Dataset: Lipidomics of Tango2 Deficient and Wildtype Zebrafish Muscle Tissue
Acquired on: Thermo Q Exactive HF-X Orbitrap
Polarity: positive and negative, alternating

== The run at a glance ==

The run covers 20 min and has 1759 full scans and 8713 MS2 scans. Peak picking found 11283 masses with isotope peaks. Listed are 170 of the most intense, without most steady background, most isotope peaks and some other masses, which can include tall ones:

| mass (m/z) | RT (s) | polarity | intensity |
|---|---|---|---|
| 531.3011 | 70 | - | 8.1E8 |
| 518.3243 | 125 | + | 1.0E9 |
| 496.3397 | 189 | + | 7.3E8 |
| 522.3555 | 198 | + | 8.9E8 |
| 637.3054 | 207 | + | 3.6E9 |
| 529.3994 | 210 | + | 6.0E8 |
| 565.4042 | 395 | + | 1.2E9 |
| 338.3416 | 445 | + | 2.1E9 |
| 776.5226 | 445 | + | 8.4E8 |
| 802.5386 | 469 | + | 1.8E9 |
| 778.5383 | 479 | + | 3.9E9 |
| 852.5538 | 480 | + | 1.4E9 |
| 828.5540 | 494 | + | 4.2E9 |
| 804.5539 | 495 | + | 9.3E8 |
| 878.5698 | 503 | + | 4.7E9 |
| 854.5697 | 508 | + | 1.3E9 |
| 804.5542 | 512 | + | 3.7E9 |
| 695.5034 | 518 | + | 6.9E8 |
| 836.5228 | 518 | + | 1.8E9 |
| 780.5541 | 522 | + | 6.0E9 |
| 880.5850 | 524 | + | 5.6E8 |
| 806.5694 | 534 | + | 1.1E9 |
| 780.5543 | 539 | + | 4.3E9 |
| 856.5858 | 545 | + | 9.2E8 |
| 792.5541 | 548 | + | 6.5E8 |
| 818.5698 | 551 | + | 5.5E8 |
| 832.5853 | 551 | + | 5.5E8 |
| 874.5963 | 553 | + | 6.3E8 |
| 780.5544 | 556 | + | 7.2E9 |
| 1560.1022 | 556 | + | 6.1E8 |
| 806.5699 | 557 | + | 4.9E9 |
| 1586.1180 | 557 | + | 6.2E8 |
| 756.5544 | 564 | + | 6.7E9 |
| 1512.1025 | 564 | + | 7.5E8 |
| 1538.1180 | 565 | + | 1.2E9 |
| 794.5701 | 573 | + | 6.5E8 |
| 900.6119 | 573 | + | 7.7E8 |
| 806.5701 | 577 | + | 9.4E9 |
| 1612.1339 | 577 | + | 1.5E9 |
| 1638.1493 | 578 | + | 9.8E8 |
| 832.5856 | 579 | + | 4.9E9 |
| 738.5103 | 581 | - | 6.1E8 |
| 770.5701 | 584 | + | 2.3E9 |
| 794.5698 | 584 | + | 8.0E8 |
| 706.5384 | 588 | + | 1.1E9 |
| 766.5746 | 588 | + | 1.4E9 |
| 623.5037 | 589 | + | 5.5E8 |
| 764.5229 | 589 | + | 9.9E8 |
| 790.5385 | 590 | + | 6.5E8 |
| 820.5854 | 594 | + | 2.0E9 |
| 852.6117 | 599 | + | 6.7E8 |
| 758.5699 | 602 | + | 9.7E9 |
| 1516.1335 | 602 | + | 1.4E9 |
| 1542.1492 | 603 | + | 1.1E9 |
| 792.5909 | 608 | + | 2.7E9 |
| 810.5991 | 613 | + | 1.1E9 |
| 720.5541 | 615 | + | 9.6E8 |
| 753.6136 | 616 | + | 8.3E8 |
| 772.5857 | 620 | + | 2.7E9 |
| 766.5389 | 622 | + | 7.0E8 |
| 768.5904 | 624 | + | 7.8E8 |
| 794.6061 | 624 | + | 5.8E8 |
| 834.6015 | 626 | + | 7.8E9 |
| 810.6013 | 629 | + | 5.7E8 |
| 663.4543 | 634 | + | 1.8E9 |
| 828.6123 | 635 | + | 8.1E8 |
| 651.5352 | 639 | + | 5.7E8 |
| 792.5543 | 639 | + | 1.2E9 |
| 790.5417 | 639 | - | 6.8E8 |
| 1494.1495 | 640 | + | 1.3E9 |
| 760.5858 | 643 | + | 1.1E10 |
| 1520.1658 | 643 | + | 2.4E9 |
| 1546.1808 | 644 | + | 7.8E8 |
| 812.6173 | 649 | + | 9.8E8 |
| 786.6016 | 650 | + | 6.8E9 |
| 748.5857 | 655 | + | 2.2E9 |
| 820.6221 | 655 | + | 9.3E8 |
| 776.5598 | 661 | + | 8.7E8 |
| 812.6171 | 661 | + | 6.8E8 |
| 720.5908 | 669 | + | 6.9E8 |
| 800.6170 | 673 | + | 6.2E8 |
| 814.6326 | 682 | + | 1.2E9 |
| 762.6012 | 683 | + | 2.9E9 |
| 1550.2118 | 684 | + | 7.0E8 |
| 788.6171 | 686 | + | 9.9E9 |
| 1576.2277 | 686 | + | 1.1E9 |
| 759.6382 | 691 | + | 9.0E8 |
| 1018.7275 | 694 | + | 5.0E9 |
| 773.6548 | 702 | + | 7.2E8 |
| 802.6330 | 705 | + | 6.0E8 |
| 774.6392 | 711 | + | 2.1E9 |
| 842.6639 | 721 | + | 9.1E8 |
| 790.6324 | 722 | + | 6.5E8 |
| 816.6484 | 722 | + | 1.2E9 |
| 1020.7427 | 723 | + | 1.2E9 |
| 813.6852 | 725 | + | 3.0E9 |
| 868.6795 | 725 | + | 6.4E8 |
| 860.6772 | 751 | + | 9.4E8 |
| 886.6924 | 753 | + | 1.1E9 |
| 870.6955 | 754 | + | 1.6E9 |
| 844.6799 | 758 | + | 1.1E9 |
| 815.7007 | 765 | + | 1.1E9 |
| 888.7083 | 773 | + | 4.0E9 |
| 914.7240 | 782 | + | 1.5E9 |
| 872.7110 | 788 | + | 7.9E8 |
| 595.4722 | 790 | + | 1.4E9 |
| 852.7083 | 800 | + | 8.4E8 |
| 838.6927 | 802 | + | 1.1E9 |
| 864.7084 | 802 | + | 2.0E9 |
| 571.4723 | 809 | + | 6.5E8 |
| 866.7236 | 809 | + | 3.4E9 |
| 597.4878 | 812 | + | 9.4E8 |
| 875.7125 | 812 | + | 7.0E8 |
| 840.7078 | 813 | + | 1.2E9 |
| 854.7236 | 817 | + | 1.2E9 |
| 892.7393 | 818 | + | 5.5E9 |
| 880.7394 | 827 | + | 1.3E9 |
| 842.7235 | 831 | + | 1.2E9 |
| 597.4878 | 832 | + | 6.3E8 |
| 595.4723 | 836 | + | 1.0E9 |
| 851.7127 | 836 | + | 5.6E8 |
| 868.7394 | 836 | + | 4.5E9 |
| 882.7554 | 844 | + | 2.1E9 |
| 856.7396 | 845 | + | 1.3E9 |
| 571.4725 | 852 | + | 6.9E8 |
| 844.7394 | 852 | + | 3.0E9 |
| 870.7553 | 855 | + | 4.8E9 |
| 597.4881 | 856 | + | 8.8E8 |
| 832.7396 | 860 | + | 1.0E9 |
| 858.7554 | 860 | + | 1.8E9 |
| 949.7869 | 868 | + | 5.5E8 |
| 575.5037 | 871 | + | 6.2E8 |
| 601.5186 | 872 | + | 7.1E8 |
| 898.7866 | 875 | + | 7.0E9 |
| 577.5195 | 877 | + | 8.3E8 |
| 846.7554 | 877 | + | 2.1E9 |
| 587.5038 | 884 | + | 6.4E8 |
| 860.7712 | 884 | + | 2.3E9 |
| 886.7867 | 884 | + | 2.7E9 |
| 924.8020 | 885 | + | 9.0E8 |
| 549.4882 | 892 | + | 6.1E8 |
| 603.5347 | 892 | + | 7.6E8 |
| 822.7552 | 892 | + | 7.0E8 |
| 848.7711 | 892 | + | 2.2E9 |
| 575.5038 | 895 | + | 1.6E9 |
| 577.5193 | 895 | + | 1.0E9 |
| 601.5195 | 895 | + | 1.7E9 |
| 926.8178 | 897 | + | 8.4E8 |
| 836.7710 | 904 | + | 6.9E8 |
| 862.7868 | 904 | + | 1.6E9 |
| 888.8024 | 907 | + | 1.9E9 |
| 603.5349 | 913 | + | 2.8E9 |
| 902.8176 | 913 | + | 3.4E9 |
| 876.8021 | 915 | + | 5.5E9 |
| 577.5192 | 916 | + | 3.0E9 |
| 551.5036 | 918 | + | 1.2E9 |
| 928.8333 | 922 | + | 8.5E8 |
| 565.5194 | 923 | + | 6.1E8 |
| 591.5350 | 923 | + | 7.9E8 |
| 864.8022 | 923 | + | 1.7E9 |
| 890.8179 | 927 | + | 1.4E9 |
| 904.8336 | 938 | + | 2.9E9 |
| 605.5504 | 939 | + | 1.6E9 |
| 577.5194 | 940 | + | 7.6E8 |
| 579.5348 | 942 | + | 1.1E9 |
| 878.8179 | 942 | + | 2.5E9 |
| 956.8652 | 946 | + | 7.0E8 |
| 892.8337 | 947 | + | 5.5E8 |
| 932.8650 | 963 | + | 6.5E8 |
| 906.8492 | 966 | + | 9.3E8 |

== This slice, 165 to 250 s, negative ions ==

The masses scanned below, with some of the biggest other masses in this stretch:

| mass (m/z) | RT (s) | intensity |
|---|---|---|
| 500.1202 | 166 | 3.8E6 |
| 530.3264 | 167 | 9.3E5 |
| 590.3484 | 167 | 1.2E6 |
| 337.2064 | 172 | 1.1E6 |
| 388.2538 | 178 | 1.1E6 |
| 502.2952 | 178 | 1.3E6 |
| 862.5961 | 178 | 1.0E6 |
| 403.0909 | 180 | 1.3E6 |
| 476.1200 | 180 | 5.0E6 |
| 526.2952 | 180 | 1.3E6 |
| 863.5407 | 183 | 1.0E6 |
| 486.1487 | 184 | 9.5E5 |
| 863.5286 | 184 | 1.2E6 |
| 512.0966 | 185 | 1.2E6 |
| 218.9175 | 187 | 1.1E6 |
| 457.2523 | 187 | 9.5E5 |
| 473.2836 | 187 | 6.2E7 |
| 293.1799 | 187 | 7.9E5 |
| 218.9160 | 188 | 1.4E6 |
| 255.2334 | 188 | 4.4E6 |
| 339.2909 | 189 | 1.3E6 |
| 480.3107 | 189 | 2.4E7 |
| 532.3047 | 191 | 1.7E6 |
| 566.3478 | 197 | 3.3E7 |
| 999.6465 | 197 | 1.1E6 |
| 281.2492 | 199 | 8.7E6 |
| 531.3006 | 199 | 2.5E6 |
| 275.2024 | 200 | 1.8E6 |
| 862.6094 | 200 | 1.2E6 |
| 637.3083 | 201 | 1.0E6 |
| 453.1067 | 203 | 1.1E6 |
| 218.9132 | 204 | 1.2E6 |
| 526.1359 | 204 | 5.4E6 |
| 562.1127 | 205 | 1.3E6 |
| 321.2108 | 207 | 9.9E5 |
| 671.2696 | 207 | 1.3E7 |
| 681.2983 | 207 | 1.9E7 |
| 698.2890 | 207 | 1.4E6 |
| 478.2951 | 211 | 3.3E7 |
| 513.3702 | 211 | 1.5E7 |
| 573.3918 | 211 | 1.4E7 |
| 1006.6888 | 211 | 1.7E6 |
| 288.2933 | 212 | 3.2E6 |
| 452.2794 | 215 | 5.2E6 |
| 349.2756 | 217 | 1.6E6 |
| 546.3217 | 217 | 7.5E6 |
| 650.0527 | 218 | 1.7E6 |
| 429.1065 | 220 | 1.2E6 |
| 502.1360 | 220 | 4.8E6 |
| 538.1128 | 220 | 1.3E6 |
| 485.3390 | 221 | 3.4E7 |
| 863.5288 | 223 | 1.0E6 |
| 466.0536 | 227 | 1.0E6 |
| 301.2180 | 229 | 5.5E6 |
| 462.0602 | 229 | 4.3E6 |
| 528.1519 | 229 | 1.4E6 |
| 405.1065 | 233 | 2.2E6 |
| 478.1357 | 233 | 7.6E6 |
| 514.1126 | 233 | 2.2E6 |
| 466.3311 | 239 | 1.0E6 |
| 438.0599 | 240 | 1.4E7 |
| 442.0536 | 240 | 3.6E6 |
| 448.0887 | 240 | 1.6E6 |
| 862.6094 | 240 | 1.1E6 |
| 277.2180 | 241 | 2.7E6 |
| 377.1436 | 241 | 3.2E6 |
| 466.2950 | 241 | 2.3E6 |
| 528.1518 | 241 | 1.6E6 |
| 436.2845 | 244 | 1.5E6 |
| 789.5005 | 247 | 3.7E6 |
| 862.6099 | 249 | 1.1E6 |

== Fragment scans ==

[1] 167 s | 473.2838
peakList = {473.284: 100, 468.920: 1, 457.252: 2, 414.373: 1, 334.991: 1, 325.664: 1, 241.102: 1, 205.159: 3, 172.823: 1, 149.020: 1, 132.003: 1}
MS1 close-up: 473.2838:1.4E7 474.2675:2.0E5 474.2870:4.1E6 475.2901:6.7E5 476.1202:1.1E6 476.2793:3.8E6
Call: Ion formula probably C28H42O4P-. A better scan would help confirm this.

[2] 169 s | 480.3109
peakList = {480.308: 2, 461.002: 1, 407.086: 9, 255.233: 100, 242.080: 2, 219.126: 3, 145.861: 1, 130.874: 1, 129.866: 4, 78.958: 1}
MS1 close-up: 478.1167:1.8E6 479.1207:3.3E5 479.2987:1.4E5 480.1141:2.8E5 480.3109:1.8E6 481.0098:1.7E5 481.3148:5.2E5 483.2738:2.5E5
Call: Likely formula C23H48NO7P ([M-H]-, ion C23H47NO7P-). Class: Glycerophospholipids.
Peaks:
  255.233 = C16H31O2-
  480.308 = precursor

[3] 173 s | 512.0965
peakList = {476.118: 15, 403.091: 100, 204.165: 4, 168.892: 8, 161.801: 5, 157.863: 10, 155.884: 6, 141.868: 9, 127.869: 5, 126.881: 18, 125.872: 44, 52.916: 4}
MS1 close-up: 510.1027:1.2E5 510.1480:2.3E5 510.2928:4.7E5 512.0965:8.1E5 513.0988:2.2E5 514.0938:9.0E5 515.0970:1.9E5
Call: Reads as inorganic or metal-containing ion.

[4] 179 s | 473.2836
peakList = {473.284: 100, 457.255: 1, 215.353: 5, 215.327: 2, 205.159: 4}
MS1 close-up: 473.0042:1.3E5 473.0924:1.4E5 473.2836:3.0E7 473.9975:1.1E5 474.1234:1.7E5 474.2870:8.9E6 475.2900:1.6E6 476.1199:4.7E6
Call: Ion formula probably C28H42O4P-. A better scan would help confirm this.

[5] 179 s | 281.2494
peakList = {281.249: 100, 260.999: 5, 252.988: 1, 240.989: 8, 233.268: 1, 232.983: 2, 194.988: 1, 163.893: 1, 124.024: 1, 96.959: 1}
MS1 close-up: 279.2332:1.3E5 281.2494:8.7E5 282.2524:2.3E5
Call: Ion formula probably C18H33O2-.

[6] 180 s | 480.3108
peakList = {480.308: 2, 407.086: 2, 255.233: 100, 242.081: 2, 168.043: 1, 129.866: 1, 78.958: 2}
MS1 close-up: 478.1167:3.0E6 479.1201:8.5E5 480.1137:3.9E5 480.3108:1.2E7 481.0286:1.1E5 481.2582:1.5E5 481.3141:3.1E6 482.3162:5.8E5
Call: Likely formula C23H48NO7P ([M-H]-, ion C23H47NO7P-). Class: Glycerophospholipids.
Peaks:
  255.233 = C16H31O2-
  480.308 = precursor

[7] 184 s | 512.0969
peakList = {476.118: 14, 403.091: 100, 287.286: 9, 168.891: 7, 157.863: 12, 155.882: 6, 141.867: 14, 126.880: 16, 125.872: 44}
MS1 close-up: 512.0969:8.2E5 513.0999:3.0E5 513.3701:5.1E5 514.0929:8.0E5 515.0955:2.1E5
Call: Reads as inorganic or metal-containing ion.

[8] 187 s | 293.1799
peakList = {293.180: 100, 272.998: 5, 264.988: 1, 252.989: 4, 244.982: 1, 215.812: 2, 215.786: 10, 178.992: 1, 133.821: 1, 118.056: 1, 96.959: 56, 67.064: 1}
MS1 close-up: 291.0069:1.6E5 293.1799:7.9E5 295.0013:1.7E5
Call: Likely formula C14H30O4S ([M-H]-, ion C14H29O4S-).

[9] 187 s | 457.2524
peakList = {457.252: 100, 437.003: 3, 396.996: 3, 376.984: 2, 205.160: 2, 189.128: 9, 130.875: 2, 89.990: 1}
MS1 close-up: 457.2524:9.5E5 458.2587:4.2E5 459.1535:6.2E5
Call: This mass peaks at the same time as that of scan 1, which has this ion among its fragments, so it may be a piece broken off in the ion source. Going by this scan only: Ion formula probably C27H38O4P-. May be an in-source fragment.

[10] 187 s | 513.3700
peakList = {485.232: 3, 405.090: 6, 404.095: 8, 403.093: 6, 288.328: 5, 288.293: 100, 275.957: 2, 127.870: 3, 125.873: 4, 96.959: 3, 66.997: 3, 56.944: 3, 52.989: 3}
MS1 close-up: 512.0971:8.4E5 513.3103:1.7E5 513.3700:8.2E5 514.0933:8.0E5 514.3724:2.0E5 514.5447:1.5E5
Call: Formula candidates: C31H49N2O4- 0.11.

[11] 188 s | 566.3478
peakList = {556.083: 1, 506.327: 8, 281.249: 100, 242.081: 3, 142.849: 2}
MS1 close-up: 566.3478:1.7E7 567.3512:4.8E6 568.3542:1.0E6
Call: Fragments are those of a lysophosphatidylcholine. Mass fits LPC 18:1, C26H52NO7P, as [M+HCOO]-. The chain is known only by its carbons and double bonds.
Peaks:
  281.249 = C18H33O2-
  506.327 = C25H49NO7P- (C2H4O2 lost)

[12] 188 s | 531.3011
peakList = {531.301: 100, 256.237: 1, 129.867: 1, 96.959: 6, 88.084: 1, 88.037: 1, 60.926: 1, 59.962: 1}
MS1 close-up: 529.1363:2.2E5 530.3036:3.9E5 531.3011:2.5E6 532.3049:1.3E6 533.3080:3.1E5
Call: Ion formula probably C27H47O8S-.

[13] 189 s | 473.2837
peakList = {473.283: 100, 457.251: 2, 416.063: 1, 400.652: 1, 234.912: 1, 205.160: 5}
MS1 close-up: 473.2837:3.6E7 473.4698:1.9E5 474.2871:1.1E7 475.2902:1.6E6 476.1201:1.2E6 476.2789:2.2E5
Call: Ion formula probably C28H42O4P-. Class: Organic phosphoric acids and derivatives.
Chance of each structure for C28H43O4P [M-H]-:
  CC(C)(C)CC(C)(C)c1ccc(OP(=O)(O)Oc2ccc(C(C)(C)CC(C)(C)C)cc2)cc1, p=38%
  bis(2,4-ditert-butylphenyl) hydrogen phosphate, CC(C)(C)c1ccc(OP(=O)(O)Oc2ccc(C(C)(C)C)cc2C(C)(C)C)c(C(C)(C)C)c1, p=8%
  bis(4-octylphenyl) hydrogen phosphate, CCCCCCCCc1ccc(OP(=O)(O)Oc2ccc(CCCCCCCC)cc2)cc1, p=6%
  bis(2,3-dibutylphenyl) hydrogen phosphate, CCCCc1cccc(OP(=O)(O)Oc2cccc(CCCC)c2CCCC)c1CCCC, p=5%
  bis(2,6-dibutylphenyl) hydrogen phosphate, CCCCc1cccc(CCCC)c1OP(=O)(O)Oc1c(CCCC)cccc1CCCC, p=4%
  something else, p=39%
Peaks:
  205.160 = C14H21O-
  473.283 = precursor

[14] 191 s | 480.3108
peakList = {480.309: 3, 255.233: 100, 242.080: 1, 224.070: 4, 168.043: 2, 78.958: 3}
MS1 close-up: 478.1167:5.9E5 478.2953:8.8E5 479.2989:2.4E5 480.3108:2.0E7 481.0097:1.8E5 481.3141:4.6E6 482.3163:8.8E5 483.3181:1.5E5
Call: Likely formula C23H48NO7P ([M-H]-, ion C23H47NO7P-). Class: Glycerophospholipids.
Peaks:
  224.070 = C7H15NO5P-
  255.233 = C16H31O2-
  480.309 = precursor

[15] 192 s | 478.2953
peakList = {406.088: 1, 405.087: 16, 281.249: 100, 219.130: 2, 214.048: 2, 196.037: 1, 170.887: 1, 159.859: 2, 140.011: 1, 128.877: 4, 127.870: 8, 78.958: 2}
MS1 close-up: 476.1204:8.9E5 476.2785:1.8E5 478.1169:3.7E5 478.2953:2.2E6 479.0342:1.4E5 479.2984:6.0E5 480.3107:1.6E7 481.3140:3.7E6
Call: lysophosphatidylethanolamine; LPE 18:1; C23H46NO7P; [M-H]-.
Peaks:
  281.249 = C18H33O2- (C5H12NO5P lost)

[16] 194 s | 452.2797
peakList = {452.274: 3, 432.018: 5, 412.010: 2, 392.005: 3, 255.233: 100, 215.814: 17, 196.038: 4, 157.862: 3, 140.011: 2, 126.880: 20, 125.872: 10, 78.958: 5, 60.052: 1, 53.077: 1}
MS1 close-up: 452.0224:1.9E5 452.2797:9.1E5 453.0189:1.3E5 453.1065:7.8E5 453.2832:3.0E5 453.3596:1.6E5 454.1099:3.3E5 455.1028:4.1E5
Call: Fragments are those of a lysophosphatidylethanolamine. Mass fits LPE 16:0, C21H44NO7P, as [M-H]-. The spectrum gives chain length, not branching or attachment site.
Peaks:
  196.038 = C5H11NO5P-
  255.233 = C16H31O2- (C5H12NO5P lost)

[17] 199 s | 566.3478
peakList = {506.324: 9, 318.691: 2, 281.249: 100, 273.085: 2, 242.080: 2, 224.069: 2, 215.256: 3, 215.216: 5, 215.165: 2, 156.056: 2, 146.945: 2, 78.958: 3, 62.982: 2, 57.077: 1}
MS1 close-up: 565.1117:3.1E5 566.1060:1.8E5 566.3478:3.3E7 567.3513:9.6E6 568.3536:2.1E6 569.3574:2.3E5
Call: Lipid: LPC 18:1 (C26H52NO7P, [M+HCOO]-). Double-bond position and branching are not determined.
Peaks:
  281.249 = C18H33O2-

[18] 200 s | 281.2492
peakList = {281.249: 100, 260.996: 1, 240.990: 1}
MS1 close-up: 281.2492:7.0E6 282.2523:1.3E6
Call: Appears at about the same time as scan 11, which has this ion among its fragments, so it may be a piece broken off in the ion source. Going by this scan only: Composition C18H33O2-; not identified further. May be an in-source fragment.

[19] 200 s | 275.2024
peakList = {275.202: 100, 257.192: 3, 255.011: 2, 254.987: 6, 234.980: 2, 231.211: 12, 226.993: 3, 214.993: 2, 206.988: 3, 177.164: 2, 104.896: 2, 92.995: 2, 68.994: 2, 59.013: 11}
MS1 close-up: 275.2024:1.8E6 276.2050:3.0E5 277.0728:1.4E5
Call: Composition C18H27O2-; not identified further.

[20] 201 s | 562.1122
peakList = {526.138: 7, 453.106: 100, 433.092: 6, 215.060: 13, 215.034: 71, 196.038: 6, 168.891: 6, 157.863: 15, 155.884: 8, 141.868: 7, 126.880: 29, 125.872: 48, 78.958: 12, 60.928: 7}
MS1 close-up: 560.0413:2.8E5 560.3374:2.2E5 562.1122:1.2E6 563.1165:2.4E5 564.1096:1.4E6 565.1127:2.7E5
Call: Reads as inorganic or metal-containing ion.

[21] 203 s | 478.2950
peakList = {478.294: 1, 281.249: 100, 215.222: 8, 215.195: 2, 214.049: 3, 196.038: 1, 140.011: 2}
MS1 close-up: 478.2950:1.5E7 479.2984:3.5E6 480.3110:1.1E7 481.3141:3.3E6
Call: LPE 18:1, C23H46NO7P, [M-H]-; lysophosphatidylethanolamine by its class-specific fragments. The chain is known only by its carbons and double bonds.
Peaks:
  281.249 = C18H33O2- (C5H12NO5P lost)
  478.294 = precursor

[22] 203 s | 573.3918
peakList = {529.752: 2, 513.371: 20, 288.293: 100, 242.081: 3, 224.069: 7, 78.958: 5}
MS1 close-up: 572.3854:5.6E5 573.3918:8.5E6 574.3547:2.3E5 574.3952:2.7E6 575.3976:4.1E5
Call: Precursor loses C2H4O2 to 513.371. Formula candidates: C33H53N2O6- 0.63. If right, neutral C33H54N2O6, [M-H]-. Under C33H53N2O6-: fragments: 513.371 C31H49N2O4-, 288.293 C17H38NO2-.

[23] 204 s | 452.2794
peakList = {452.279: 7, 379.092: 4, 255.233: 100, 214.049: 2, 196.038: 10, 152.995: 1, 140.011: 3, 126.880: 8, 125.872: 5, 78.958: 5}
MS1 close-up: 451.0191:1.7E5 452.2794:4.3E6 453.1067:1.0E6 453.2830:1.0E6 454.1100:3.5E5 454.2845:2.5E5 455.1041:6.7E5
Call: LPE 16:0, C21H44NO7P, [M-H]-; lysophosphatidylethanolamine by its class-specific fragments.
Peaks:
  255.233 = C16H31O2- (C5H12NO5P lost)
  452.279 = precursor

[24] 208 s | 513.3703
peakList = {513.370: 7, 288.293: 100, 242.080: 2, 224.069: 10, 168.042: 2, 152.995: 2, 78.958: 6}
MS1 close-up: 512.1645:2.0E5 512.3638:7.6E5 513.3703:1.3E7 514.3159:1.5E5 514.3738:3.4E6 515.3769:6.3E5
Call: Formula candidates: C23H53N4O6S- 0.34.

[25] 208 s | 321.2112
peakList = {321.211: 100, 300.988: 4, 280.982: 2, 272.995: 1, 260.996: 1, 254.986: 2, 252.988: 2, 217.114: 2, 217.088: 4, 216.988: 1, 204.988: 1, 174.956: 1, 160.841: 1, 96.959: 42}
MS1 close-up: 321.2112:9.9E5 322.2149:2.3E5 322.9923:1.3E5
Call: Likely formula C16H34O4S ([M-H]-, ion C16H33O4S-).

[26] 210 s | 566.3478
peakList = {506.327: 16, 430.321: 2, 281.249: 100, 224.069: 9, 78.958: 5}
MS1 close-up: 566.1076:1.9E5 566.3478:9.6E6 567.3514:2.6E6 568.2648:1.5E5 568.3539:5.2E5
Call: Level 3: LPC 18:1 | C26H52NO7P | [M+HCOO]-.
Peaks:
  281.249 = C18H33O2-
  506.327 = C25H49NO7P- (C2H4O2 lost)

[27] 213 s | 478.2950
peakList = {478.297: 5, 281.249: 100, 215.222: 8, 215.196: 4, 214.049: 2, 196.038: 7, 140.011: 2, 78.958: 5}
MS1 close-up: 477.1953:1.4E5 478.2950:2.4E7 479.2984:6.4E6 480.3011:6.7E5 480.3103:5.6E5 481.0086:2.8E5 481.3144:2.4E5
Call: lysophosphatidylethanolamine; LPE 18:1; C23H46NO7P; [M-H]-. Double-bond position and branching are not determined.
Peaks:
  281.249 = C18H33O2- (C5H12NO5P lost)
  478.297 = precursor

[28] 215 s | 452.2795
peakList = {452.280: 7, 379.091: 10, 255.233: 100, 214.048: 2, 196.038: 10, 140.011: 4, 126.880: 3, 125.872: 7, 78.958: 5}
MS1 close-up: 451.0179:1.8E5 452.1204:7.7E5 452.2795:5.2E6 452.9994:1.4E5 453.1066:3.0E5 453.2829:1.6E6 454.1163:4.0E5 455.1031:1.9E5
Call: Level 3: LPE 16:0 | C21H44NO7P | [M-H]-. Branching and the place of the chain on the backbone are not determined.
Peaks:
  196.038 = C5H11NO5P-
  255.233 = C16H31O2- (C5H12NO5P lost)
  452.280 = precursor

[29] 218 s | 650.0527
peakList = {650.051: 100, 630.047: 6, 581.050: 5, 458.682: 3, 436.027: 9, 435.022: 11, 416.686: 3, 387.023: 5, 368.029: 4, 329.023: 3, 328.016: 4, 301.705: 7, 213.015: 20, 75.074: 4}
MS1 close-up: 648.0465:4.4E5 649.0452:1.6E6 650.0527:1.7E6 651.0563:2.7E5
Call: Precursor loses HF to 630.047.

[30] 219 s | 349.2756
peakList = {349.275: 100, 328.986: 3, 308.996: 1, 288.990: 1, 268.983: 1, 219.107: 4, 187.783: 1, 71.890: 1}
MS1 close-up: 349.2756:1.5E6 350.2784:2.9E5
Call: Ion formula probably C22H37O3-.

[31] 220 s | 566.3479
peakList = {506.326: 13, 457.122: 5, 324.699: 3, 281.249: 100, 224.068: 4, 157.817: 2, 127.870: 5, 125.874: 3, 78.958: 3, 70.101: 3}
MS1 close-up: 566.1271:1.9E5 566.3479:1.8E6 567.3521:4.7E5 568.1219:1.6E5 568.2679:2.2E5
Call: Lipid: LPC 18:1 (C26H52NO7P, [M+HCOO]-). Double-bond position and branching are not determined.
Peaks:
  281.249 = C18H33O2-
  506.326 = C25H49NO7P- (C2H4O2 lost)

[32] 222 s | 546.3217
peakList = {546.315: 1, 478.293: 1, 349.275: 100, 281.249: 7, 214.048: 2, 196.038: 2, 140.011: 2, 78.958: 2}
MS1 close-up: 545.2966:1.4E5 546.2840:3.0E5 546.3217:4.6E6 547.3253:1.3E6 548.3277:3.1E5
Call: Likely formula C27H50NO8P ([M-H]-, ion C27H49NO8P-). Class: Glycerophospholipids.
Chance of each structure for C27H50NO8P [M-H]-:
  CCCCCc1oc(CCCCCCCCCCC(=O)OCC(O)COP(=O)(O)OCCN)c(C)c1C (in silico), p=9%
  CCCCCc1oc(CCCCCCCCCCC(=O)OC(CO)COP(=O)(O)OCCN)c(C)c1C (in silico), p=4%
  something else, p=87%
Peaks:
  281.249 = C18H33O2-
  349.275 = C22H37O3- (C5H12NO5P lost)

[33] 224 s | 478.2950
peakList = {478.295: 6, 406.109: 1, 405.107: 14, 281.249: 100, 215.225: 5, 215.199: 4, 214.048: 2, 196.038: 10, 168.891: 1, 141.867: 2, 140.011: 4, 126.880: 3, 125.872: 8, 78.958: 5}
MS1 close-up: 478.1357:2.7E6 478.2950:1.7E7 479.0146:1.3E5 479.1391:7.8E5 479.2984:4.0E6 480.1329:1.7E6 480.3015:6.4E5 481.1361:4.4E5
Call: [M-H]- of LPE 18:1, C23H46NO7P (rule-based lipid annotation).
Peaks:
  281.249 = C18H33O2- (C5H12NO5P lost)
  478.295 = precursor

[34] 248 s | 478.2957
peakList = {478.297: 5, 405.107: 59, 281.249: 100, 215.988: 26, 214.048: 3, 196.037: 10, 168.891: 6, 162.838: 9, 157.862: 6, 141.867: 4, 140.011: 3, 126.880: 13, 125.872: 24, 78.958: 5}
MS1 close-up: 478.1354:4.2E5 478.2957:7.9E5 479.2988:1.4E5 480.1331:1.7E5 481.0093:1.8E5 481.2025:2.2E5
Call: Lipid: LPE 18:1 (C23H46NO7P, [M-H]-).
Peaks:
  281.249 = C18H33O2- (C5H12NO5P lost)
  478.297 = precursor

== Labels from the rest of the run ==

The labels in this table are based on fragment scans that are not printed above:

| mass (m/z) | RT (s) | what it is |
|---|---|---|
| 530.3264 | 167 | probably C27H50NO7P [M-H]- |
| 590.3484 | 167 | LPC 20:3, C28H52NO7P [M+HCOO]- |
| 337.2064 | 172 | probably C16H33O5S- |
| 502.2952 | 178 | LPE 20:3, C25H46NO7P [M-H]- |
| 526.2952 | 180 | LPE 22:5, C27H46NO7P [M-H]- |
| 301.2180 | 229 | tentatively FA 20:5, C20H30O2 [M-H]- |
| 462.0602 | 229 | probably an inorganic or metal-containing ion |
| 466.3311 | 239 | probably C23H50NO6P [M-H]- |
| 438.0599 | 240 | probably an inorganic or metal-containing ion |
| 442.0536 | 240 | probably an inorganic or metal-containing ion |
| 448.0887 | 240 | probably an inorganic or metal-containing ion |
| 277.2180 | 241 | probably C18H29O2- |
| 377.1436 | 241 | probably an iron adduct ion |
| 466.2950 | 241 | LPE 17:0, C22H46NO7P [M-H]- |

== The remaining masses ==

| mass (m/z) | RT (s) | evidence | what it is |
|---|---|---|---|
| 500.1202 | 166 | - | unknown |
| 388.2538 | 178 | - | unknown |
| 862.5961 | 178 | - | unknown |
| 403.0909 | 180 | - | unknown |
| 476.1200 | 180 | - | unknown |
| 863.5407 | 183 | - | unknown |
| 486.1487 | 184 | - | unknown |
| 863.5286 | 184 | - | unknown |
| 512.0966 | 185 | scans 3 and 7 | probably an inorganic or metal-containing ion |
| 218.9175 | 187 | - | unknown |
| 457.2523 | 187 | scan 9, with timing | C27H38O4P-, probably an in-source fragment of the molecule that gives 473.2836 (tentatively C28H42O4P-) |
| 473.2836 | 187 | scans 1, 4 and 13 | tentatively C28H42O4P- |
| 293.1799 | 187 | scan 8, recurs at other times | probably C14H30O4S [M-H]- (perhaps background, or a peak's tail) |
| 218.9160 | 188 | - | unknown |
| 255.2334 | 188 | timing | probably an in-source fragment of the molecule that gives 480.3107 (C23H48NO7P) |
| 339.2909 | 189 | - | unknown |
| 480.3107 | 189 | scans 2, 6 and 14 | probably C23H48NO7P [M-H]- |
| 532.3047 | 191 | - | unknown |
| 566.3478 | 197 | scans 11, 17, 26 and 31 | LPC 18:1, C26H52NO7P [M+HCOO]- |
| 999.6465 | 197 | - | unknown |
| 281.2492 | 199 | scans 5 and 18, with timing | C18H33O2-, probably an in-source fragment of the molecule that gives 566.3478 (LPC 18:1) |
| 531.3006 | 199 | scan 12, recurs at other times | tentatively C27H47O8S- (perhaps background, or a peak's tail) |
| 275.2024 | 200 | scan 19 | probably C18H27O2- |
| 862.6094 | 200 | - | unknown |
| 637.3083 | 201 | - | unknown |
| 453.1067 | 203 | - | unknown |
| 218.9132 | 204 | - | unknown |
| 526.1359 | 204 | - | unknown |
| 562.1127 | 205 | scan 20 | probably an inorganic or metal-containing ion |
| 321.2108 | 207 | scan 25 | probably C16H34O4S [M-H]- |
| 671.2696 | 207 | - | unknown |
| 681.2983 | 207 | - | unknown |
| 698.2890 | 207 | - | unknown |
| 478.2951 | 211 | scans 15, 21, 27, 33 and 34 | LPE 18:1, C23H46NO7P [M-H]- |
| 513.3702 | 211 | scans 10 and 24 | unknown |
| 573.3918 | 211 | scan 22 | unknown |
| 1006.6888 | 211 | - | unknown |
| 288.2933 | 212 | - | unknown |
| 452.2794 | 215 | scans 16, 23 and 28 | LPE 16:0, C21H44NO7P [M-H]- |
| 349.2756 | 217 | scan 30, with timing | C22H37O3-, probably an in-source fragment of the molecule that gives 546.3217 (C27H50NO8P) |
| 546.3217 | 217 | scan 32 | probably C27H50NO8P [M-H]- |
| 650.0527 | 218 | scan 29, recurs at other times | unknown (perhaps background, or a peak's tail) |
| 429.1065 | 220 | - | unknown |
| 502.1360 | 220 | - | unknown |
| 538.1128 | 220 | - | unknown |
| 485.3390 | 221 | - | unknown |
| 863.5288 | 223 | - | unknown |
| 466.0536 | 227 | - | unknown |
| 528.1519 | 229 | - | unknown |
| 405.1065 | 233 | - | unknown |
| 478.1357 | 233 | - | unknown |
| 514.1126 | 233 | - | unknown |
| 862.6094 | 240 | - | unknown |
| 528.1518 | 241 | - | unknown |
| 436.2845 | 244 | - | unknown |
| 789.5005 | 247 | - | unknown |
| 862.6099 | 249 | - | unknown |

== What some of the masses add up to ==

- At 189 s, 2 masses probably come from one molecule, C23H48NO7P: 480.3107 [M-H]- and 255.2334 fragment.
- At 197 s, 2 masses probably come from one molecule, LPC 18:1 (C26H52NO7P): 566.3478 [M+HCOO]- and 281.2492 fragment.
- At 217 s, 2 masses probably come from one molecule, C27H50NO8P: 546.3217 [M-H]- and 349.2756 fragment.